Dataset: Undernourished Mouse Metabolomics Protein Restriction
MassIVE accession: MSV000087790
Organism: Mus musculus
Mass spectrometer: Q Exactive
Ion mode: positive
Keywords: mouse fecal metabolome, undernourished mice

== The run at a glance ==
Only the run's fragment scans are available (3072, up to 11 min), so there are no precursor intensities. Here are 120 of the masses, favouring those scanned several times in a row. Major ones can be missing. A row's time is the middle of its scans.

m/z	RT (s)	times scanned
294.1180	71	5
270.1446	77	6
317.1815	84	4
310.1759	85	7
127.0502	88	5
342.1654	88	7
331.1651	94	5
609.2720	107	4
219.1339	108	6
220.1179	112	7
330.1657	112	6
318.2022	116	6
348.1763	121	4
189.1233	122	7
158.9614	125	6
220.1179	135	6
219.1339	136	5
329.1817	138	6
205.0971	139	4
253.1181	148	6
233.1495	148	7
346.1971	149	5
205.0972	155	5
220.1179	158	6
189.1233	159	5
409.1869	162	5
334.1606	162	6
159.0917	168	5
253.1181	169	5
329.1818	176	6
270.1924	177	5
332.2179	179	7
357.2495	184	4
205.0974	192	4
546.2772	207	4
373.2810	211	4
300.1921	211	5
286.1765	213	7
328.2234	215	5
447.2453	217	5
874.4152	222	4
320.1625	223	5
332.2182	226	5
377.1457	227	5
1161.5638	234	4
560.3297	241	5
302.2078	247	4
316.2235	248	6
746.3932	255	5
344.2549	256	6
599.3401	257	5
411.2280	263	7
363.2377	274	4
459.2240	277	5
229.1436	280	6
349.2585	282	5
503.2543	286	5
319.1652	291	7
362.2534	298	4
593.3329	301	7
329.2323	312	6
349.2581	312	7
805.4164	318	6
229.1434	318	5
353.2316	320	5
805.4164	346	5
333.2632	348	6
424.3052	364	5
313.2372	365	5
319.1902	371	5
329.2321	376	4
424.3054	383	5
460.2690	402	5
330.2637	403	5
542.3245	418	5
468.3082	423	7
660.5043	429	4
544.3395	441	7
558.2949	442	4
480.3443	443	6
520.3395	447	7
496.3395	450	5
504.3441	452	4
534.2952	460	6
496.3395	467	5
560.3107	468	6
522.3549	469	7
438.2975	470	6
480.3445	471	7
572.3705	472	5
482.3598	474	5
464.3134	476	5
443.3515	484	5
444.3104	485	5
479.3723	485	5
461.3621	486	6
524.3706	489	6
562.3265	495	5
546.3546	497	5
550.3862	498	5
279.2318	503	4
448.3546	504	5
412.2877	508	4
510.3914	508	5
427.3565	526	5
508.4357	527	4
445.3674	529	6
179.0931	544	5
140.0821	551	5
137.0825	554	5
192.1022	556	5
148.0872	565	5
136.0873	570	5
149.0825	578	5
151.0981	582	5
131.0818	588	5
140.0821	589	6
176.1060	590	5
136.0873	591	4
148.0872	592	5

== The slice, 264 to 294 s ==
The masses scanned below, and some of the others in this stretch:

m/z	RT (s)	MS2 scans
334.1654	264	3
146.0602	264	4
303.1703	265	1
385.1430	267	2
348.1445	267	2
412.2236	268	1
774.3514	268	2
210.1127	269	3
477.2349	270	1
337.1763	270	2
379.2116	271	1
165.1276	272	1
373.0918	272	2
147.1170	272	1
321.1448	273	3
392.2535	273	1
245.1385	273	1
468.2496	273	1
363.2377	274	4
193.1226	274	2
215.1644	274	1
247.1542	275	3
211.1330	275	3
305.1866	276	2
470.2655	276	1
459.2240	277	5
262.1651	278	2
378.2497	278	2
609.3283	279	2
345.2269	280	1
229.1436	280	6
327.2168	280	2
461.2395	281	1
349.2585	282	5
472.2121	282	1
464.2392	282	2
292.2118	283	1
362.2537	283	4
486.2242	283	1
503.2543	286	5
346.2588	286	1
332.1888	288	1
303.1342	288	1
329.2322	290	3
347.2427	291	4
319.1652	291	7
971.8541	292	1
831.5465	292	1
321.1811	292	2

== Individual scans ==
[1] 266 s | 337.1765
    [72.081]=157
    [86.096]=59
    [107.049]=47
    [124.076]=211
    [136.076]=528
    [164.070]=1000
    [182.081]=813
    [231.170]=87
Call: C17H25N2O5+; most likely C17H24N2O5 as [M+H]+. No structure assigned. A better scan would help confirm this.
Peak assignments: 182.081 C9H12NO3+ | 164.070 C9H10NO2+ | 136.076 C8H10NO+ | 124.076 C7H10NO+ | 107.049 C7H7O+ | 86.096 C5H12N+ | 72.081 C4H10N+

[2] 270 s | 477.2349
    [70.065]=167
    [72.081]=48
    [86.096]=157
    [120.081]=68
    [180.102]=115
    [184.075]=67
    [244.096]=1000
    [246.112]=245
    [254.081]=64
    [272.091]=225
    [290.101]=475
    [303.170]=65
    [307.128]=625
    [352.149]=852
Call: Low-mass fragments fit 120.081 C8H10N+, 86.096 C5H12N+, 70.065 C4H8N+. Often a marker: 70.065 (proline immonium); isomers are possible. Ranked ion formulas (unconfirmed): C23H33N4O7+, score 0.30.

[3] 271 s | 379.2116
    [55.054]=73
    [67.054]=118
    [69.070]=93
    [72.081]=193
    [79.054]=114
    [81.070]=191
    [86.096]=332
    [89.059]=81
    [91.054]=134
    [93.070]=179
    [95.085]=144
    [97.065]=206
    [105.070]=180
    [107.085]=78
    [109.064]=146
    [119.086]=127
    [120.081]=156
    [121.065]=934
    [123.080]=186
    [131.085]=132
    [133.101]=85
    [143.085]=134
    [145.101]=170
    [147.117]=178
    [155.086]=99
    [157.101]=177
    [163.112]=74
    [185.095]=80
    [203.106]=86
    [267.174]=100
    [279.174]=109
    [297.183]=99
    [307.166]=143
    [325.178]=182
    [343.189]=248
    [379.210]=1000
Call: Low-mass fragments fit 163.112 C11H15O+, 157.101 C12H13+, 155.086 C12H11+, 147.117 C11H15+, 145.101 C11H13+, 143.085 C11H11+, 133.101 C10H13+, 131.085 C10H11+, 123.080 C8H11O+, 121.065 C8H9O+, 120.081 C8H10N+, 119.086 C9H11+, 109.064 C7H9O+, 107.085 C8H11+, 105.070 C8H9+, 97.065 C6H9O+, 95.085 C7H11+, 93.070 C7H9+, 91.054 C7H7+, 89.059 C4H9O2+, 86.096 C5H12N+, 81.070 C6H9+, 79.054 C6H7+, 72.081 C4H10N+, 69.070 C5H9+, 67.054 C5H7+, 55.054 C4H7+. Often a marker: 120.081 (phenylalanine immonium), 86.096 (leucine or isoleucine immonium); isomers are possible.

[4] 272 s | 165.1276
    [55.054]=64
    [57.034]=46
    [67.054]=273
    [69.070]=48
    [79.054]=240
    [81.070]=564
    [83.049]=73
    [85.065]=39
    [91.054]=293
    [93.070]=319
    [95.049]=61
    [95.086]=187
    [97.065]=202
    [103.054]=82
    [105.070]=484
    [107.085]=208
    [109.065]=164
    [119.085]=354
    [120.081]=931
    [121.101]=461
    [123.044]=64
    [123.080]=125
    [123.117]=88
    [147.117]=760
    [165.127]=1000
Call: Mass differences fit H2O to 147.117, C2H6O to 119.085, C4H8 to 109.065, C5H8 to 97.065. Low-mass fragments fit 147.117 C11H15+, 123.117 C9H15+, 123.080 C8H11O+, 121.101 C9H13+, 120.081 C8H10N+, 119.085 C9H11+, 109.065 C7H9O+, 107.085 C8H11+, 105.070 C8H9+, 97.065 C6H9O+, 95.086 C7H11+, 95.049 C6H7O+, 93.070 C7H9+, 91.054 C7H7+, 83.049 C5H7O+, 81.070 C6H9+, 79.054 C6H7+, 69.070 C5H9+, 67.054 C5H7+, 55.054 C4H7+. Often a marker: 120.081 (phenylalanine immonium), 91.054 (benzyl or tropylium); isomers are possible.

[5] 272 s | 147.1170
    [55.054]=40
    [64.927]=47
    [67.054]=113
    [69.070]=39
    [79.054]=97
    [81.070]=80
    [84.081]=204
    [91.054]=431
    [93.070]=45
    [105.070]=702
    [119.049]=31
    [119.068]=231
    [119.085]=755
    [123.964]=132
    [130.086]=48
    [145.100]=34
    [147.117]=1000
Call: Mass differences fit C2H4 to 119.085, C3H6 to 105.070, C4H8 to 91.054, C5H8 to 79.054. Low-mass fragments fit 119.085 C9H11+, 105.070 C8H9+, 93.070 C7H9+, 91.054 C7H7+, 81.070 C6H9+, 79.054 C6H7+, 69.070 C5H9+, 67.054 C5H7+, 55.054 C4H7+. Often a marker: 91.054 (benzyl or tropylium); isomers are possible.

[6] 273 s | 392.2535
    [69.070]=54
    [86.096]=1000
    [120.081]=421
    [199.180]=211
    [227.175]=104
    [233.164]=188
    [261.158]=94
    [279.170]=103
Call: [M+H]+ of C21H33N3O4; a weak lead is Leu-Leu-Phe, CC(C)CC(N)C(=O)NC(CC(C)C)C(=O)NC(Cc1ccccc1)C(=O)O or something close to it. Likely class: Polypeptides. A better scan would help confirm this.
Peak assignments: 279.170 C15H23N2O3+ | 261.158 C15H21N2O2+ | 233.164 C14H21N2O+ | 227.175 C12H23N2O2+ | 199.180 C11H23N2O+ | 120.081 C8H10N+ | 86.096 C5H12N+ | 69.070 C5H9+
Ranked candidates for C21H33N3O4 [M+H]+: Leu-Leu-Phe, CC(C)CC(N)C(=O)NC(CC(C)C)C(=O)NC(Cc1ccccc1)C(=O)O: 17% | Ile-Leu-Phe, CCC(C)C(N)C(=O)NC(CC(C)C)C(=O)NC(Cc1ccccc1)C(=O)O: 4% | Leu-Ile-Phe, CCC(C)C(NC(=O)C(N)CC(C)C)C(=O)NC(Cc1ccccc1)C(=O)O: 4% | Ile-Ile-Phe, CCC(C)C(N)C(=O)NC(C(=O)NC(Cc1ccccc1)C(=O)O)C(C)CC: 3% | not listed: 72%

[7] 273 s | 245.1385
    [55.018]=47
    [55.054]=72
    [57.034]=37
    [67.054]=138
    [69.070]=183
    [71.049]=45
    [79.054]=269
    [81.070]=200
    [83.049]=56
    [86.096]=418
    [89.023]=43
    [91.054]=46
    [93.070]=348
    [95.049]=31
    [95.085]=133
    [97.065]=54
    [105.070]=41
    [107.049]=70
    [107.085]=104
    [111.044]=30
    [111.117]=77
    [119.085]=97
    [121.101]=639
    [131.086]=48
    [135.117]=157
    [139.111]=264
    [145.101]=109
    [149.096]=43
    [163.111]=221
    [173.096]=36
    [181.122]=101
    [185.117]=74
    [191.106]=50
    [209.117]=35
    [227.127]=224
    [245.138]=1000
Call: Mass differences fit H2O to 227.127, C2H4O2 to 185.117, CH2O2 + H2O to 181.122. Low-mass fragments fit 139.111 C9H15O+, 135.117 C10H15+, 121.101 C9H13+, 111.117 C8H15+, 107.085 C8H11+, 97.065 C6H9O+, 95.085 C7H11+, 93.070 C7H9+, 89.023 C3H5O3+, 86.096 C5H12N+, 83.049 C5H7O+, 81.070 C6H9+, 79.054 C6H7+, 71.049 C4H7O+, 69.070 C5H9+, 67.054 C5H7+, 57.034 C3H5O+, 55.054 C4H7+, 55.018 C3H3O+. Often a marker: 86.096 (leucine or isoleucine immonium); isomers are possible.

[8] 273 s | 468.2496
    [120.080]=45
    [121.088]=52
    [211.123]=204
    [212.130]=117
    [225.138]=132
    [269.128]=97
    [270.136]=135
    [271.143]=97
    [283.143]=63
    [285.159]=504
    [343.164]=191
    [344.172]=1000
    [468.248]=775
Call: Ranked ion formulas (unconfirmed): C26H34N3O5+, score 0.34.

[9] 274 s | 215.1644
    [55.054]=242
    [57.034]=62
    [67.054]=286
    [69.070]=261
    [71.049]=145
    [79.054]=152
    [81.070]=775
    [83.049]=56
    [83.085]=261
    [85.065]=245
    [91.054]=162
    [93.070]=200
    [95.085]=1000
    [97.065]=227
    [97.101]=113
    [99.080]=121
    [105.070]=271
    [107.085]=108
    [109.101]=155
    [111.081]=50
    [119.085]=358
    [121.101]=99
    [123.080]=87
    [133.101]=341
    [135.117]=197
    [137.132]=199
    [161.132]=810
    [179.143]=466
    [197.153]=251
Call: C12H23O3+; most likely C12H22O3 as [M+H]+. No structure assigned.
Peak assignments: 197.153 C12H21O2+ (H2O lost) | 179.143 C12H19O+ (2 H2O lost) | 161.132 C12H17+ (3 H2O lost) | 137.132 C10H17+ (C2H6O3 lost) | 135.117 C10H15+ | 133.101 C10H13+ | 121.101 C9H13+ | 119.085 C9H11+ | 111.081 C7H11O+ | 109.101 C8H13+ | 107.085 C8H11+ | 105.070 C8H9+ | 99.080 C6H11O+ | 97.101 C7H13+ | 97.065 C6H9O+ | 95.085 C7H11+ | 93.070 C7H9+ | 91.054 C7H7+ | 85.065 C5H9O+ | 83.085 C6H11+ | 83.049 C5H7O+ | 81.070 C6H9+ | 79.054 C6H7+ | 71.049 C4H7O+ | 69.070 C5H9+ | 67.054 C5H7+ | 57.034 C3H5O+ | 55.054 C4H7+

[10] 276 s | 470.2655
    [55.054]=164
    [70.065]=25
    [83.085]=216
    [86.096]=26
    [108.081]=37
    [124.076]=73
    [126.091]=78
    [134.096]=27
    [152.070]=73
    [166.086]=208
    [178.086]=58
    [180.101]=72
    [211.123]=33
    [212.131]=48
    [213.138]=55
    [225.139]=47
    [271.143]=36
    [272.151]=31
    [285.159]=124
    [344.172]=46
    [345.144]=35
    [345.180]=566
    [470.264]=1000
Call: Low-mass fragments fit 152.070 C8H10NO2+, 126.091 C7H12NO+, 124.076 C7H10NO+, 108.081 C7H10N+, 83.085 C6H11+, 55.054 C4H7+. Ranked ion formulas (unconfirmed): C26H36N3O5+, score 0.15.

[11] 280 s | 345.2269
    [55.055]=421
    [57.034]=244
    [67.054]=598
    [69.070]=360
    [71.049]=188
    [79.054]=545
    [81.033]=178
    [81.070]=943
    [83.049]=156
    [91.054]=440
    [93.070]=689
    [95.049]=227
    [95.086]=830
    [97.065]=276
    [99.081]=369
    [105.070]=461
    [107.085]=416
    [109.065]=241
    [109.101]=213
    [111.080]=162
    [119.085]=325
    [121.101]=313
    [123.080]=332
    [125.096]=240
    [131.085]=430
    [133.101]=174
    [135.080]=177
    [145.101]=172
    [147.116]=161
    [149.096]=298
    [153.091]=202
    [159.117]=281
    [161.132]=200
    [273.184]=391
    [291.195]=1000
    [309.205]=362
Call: C18H33O6+; most likely C18H32O6 as [M+H]+. No structure assigned.
Peak assignments: 309.205 C18H29O4+ (2 H2O lost) | 291.195 C18H27O3+ (3 H2O lost) | 273.184 C18H25O2+ | 161.132 C12H17+ | 159.117 C12H15+ | 153.091 C9H13O2+ | 149.096 C10H13O+ | 147.116 C11H15+ | 145.101 C11H13+ | 135.080 C9H11O+ | 133.101 C10H13+ | 131.085 C10H11+ | 125.096 C8H13O+ | 123.080 C8H11O+ | 121.101 C9H13+ | 119.085 C9H11+ | 111.080 C7H11O+ | 109.101 C8H13+ | 109.065 C7H9O+ | 107.085 C8H11+ | 105.070 C8H9+ | 99.081 C6H11O+ | 97.065 C6H9O+ | 95.086 C7H11+ | 95.049 C6H7O+ | 93.070 C7H9+ | 91.054 C7H7+ | 83.049 C5H7O+ | 81.070 C6H9+ | 81.033 C5H5O+ | 79.054 C6H7+ | 71.049 C4H7O+ | 69.070 C5H9+ | 67.054 C5H7+ | 57.034 C3H5O+ | 55.055 C4H7+
Ranked candidates for C18H32O6 [M+H]+: delta14-10-PhytoF, CCC(O)C=CC1OC(C(O)CCCCCCCC(=O)O)CC1O: 7% | FA 18:2+4O, CCC(O)C1CC(O)C(C=CC(O)CCCCCCCC(=O)O)O1: 6% | delta10-13-PhytoF, CCC1OC(C(O)C=CC(O)CCCCCCCC(=O)O)CC1O: 4% | delta14-9-PhytoF, CCC(O)C=CC(O)C1CC(O)C(CCCCCCCC(=O)O)O1: 4% | not listed: 79%

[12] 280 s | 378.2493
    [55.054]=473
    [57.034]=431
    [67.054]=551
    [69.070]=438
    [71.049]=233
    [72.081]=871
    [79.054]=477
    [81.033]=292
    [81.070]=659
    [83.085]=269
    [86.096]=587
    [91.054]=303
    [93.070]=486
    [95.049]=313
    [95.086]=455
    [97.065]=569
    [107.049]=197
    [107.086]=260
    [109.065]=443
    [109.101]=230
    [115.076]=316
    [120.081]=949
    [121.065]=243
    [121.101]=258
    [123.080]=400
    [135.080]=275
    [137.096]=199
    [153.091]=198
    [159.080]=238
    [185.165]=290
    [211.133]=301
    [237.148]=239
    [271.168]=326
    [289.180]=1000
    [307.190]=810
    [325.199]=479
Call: Best ion formula, uncertain: C18H36NO7+. A better scan would help confirm this.
Peak assignments: 325.199 C18H29O5+ (2 H2O + NH3 lost) | 307.190 C18H27O4+ | 289.180 C18H25O3+ | 159.080 C11H11O+ | 153.091 C9H13O2+ | 137.096 C9H13O+ | 135.080 C9H11O+ | 123.080 C8H11O+ | 121.101 C9H13+ | 121.065 C8H9O+ | 115.076 C6H11O2+ | 109.101 C8H13+ | 109.065 C7H9O+ | 107.086 C8H11+ | 107.049 C7H7O+ | 97.065 C6H9O+ | 95.086 C7H11+ | 95.049 C6H7O+ | 93.070 C7H9+ | 91.054 C7H7+ | 83.085 C6H11+ | 81.070 C6H9+ | 81.033 C5H5O+ | 79.054 C6H7+ | 71.049 C4H7O+ | 69.070 C5H9+ | 67.054 C5H7+ | 57.034 C3H5O+ | 55.054 C4H7+

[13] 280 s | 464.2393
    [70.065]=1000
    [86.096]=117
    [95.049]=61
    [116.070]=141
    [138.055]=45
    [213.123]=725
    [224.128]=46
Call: Low-mass fragments fit 116.070 C5H10NO2+, 95.049 C6H7O+, 86.096 C5H12N+, 70.065 C4H8N+. Often a marker: 70.065 (proline immonium); isomers are possible. Ranked ion formulas (unconfirmed): C23H34N3O7+, score 0.42.

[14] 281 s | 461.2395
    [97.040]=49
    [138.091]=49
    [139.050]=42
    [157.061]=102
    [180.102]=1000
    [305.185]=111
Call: Ranked ion formulas (unconfirmed): C23H33N4O6+, score 0.61. If right, neutral C23H32N4O6, [M+H]+. Assuming C23H33N4O6+: fragment formulas: 305.185 C17H25N2O3+, 180.102 C10H14NO2+, 157.061 C6H9N2O3+, 139.050 C6H7N2O2+, 138.091 C8H12NO+, 97.040 C4H5N2O+.

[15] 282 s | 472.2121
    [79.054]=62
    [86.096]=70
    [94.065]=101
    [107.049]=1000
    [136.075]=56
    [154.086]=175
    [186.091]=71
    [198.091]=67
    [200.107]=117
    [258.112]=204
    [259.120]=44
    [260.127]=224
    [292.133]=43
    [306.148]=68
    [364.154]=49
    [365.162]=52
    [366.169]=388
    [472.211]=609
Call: Ranked ion formulas (unconfirmed): C29H30NO5+, score 0.79. If right, neutral C29H29NO5, [M+H]+. Assuming C29H30NO5+: fragments: 366.169 C22H24NO4+, 364.154 C22H22NO4+, 306.148 C20H20NO2+, 292.133 C19H18NO2+, 260.127 C15H18NO3+, 258.112 C15H16NO3+, 200.107 C13H14NO+, 198.091 C13H12NO+, 186.091 C12H12NO+, 154.086 C8H12NO2+, 136.075 C8H10NO+, 107.049 C7H7O+, 94.065 C6H8N+, 86.096 C5H12N+, 79.054 C6H7+.

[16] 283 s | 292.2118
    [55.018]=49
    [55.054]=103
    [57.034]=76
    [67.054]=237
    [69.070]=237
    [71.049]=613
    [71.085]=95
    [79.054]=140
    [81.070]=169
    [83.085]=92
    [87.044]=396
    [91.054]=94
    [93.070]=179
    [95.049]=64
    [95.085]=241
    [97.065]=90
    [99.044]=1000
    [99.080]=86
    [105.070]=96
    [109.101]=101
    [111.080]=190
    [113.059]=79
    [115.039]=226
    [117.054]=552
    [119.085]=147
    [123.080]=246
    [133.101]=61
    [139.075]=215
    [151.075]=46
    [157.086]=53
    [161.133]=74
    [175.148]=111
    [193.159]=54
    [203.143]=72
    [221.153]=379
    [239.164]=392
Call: Tentatively the lipid FA 14:1;O3 (C14H26O5, [M+NH4]+).
Peak assignments: 239.164 C14H23O3+ (2 H2O + NH3 lost) | 221.153 C14H21O2+ | 203.143 C14H19O+ | 193.159 C13H21O+ | 175.148 C13H19+ | 161.133 C12H17+ | 157.086 C8H13O3+ | 151.075 C9H11O2+ | 139.075 C8H11O2+ | 133.101 C10H13+ | 123.080 C8H11O+ | 119.085 C9H11+ | 117.054 C5H9O3+ | 115.039 C5H7O3+ | 113.059 C6H9O2+ | 111.080 C7H11O+ | 109.101 C8H13+ | 105.070 C8H9+ | 99.080 C6H11O+ | 99.044 C5H7O2+ | 97.065 C6H9O+ | 95.085 C7H11+ | 95.049 C6H7O+ | 93.070 C7H9+ | 91.054 C7H7+ | 87.044 C4H7O2+ | 83.085 C6H11+ | 81.070 C6H9+ | 79.054 C6H7+ | 71.085 C5H11+ | 71.049 C4H7O+ | 69.070 C5H9+ | 67.054 C5H7+ | 57.034 C3H5O+ | 55.054 C4H7+ | 55.018 C3H3O+

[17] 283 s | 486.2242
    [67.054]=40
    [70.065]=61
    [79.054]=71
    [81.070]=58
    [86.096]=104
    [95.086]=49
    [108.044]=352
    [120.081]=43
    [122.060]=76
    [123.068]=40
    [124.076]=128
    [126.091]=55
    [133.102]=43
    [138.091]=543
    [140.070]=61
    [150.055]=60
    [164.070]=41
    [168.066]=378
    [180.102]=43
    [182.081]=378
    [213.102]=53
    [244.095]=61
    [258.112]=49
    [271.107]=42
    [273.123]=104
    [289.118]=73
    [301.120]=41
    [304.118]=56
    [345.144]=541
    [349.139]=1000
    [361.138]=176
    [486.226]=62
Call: Low-mass fragments fit 168.066 C8H10NO3+, 140.070 C7H10NO2+, 138.091 C8H12NO+, 126.091 C7H12NO+, 124.076 C7H10NO+, 122.060 C7H8NO+, 108.044 C6H6NO+, 86.096 C5H12N+, 81.070 C6H9+, 79.054 C6H7+, 70.065 C4H8N+. Ranked ion formulas (unconfirmed): C25H32N3O7+, score 0.08.

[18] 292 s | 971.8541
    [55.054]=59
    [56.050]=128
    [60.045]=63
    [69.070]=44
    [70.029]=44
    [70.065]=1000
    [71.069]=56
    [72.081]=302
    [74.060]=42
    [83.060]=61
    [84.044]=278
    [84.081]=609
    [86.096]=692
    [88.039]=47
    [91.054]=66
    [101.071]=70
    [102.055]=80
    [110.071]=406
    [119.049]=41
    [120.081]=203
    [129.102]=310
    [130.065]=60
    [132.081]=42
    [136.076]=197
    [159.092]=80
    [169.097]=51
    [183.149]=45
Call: Low-mass fragments fit 169.097 C8H13N2O2+, 159.092 C10H11N2+, 136.076 C8H10NO+, 130.065 C9H8N+, 129.102 C6H13N2O+, 120.081 C8H10N+, 110.071 C5H8N3+, 102.055 C4H8NO2+, 101.071 C4H9N2O+, 91.054 C7H7+, 86.096 C5H12N+, 84.081 C5H10N+, 84.044 C4H6NO+, 83.060 C4H7N2+, 72.081 C4H10N+, 70.065 C4H8N+, 60.045 C2H6NO+, 56.050 C3H6N+, 55.054 C4H7+. Often a marker: 136.076 (tyrosine immonium), 120.081 (phenylalanine immonium), 110.071 (histidine immonium); isomers are possible.

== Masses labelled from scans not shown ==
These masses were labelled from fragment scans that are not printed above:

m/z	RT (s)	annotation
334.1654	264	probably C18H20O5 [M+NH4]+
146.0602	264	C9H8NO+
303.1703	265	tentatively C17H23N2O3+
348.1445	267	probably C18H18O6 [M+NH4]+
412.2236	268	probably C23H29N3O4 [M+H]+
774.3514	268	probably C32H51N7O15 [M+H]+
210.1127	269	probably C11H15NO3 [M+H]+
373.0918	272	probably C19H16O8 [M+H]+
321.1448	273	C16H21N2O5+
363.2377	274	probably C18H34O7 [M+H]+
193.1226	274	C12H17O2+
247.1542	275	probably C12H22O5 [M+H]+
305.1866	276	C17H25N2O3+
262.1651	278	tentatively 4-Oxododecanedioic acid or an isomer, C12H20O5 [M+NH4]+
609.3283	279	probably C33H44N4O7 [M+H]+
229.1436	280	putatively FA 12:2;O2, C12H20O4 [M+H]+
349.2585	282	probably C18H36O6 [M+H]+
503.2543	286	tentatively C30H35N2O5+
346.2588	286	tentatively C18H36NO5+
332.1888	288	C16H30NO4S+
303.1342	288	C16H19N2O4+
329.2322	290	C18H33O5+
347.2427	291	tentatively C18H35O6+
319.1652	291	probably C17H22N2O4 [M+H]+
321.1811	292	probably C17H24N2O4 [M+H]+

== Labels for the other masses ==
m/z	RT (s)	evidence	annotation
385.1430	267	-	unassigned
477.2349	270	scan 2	unassigned
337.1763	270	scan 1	probably C17H24N2O5 [M+H]+
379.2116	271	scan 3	unassigned
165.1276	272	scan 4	unassigned
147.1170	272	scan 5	unassigned
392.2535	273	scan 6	tentatively Leu-Leu-Phe or an isomer, C21H33N3O4 [M+H]+
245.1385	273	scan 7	unassigned
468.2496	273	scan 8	unassigned
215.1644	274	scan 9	probably C12H22O3 [M+H]+
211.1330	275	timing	probably [M+H-H2O]+ of the molecule that gives 229.1436 (putatively FA 12:2;O2)
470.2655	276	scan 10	unassigned
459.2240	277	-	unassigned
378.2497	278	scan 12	tentatively C18H36NO7+
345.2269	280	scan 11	probably C18H32O6 [M+H]+
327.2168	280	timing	probably [M+H-H2O]+ of the molecule that gives 345.2269 (C18H32O6)
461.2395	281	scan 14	unassigned
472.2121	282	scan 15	unassigned
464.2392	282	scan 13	unassigned
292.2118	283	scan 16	tentatively FA 14:1;O3, C14H26O5 [M+NH4]+
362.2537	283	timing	probably [M+NH4]+ of the molecule that gives 345.2269 (C18H32O6)
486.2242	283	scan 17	unassigned
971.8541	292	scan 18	unassigned
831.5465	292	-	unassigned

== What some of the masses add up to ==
- At 280 s, 3 masses probably come from one molecule, C18H32O6: 345.2269 [M+H]+, 362.2537 [M+NH4]+ and 327.2168 [M+H-H2O]+.
- At 280 s, 2 masses probably come from one molecule, putatively FA 12:2;O2 (C12H20O4): 229.1436 [M+H]+ and 211.1330 [M+H-H2O]+.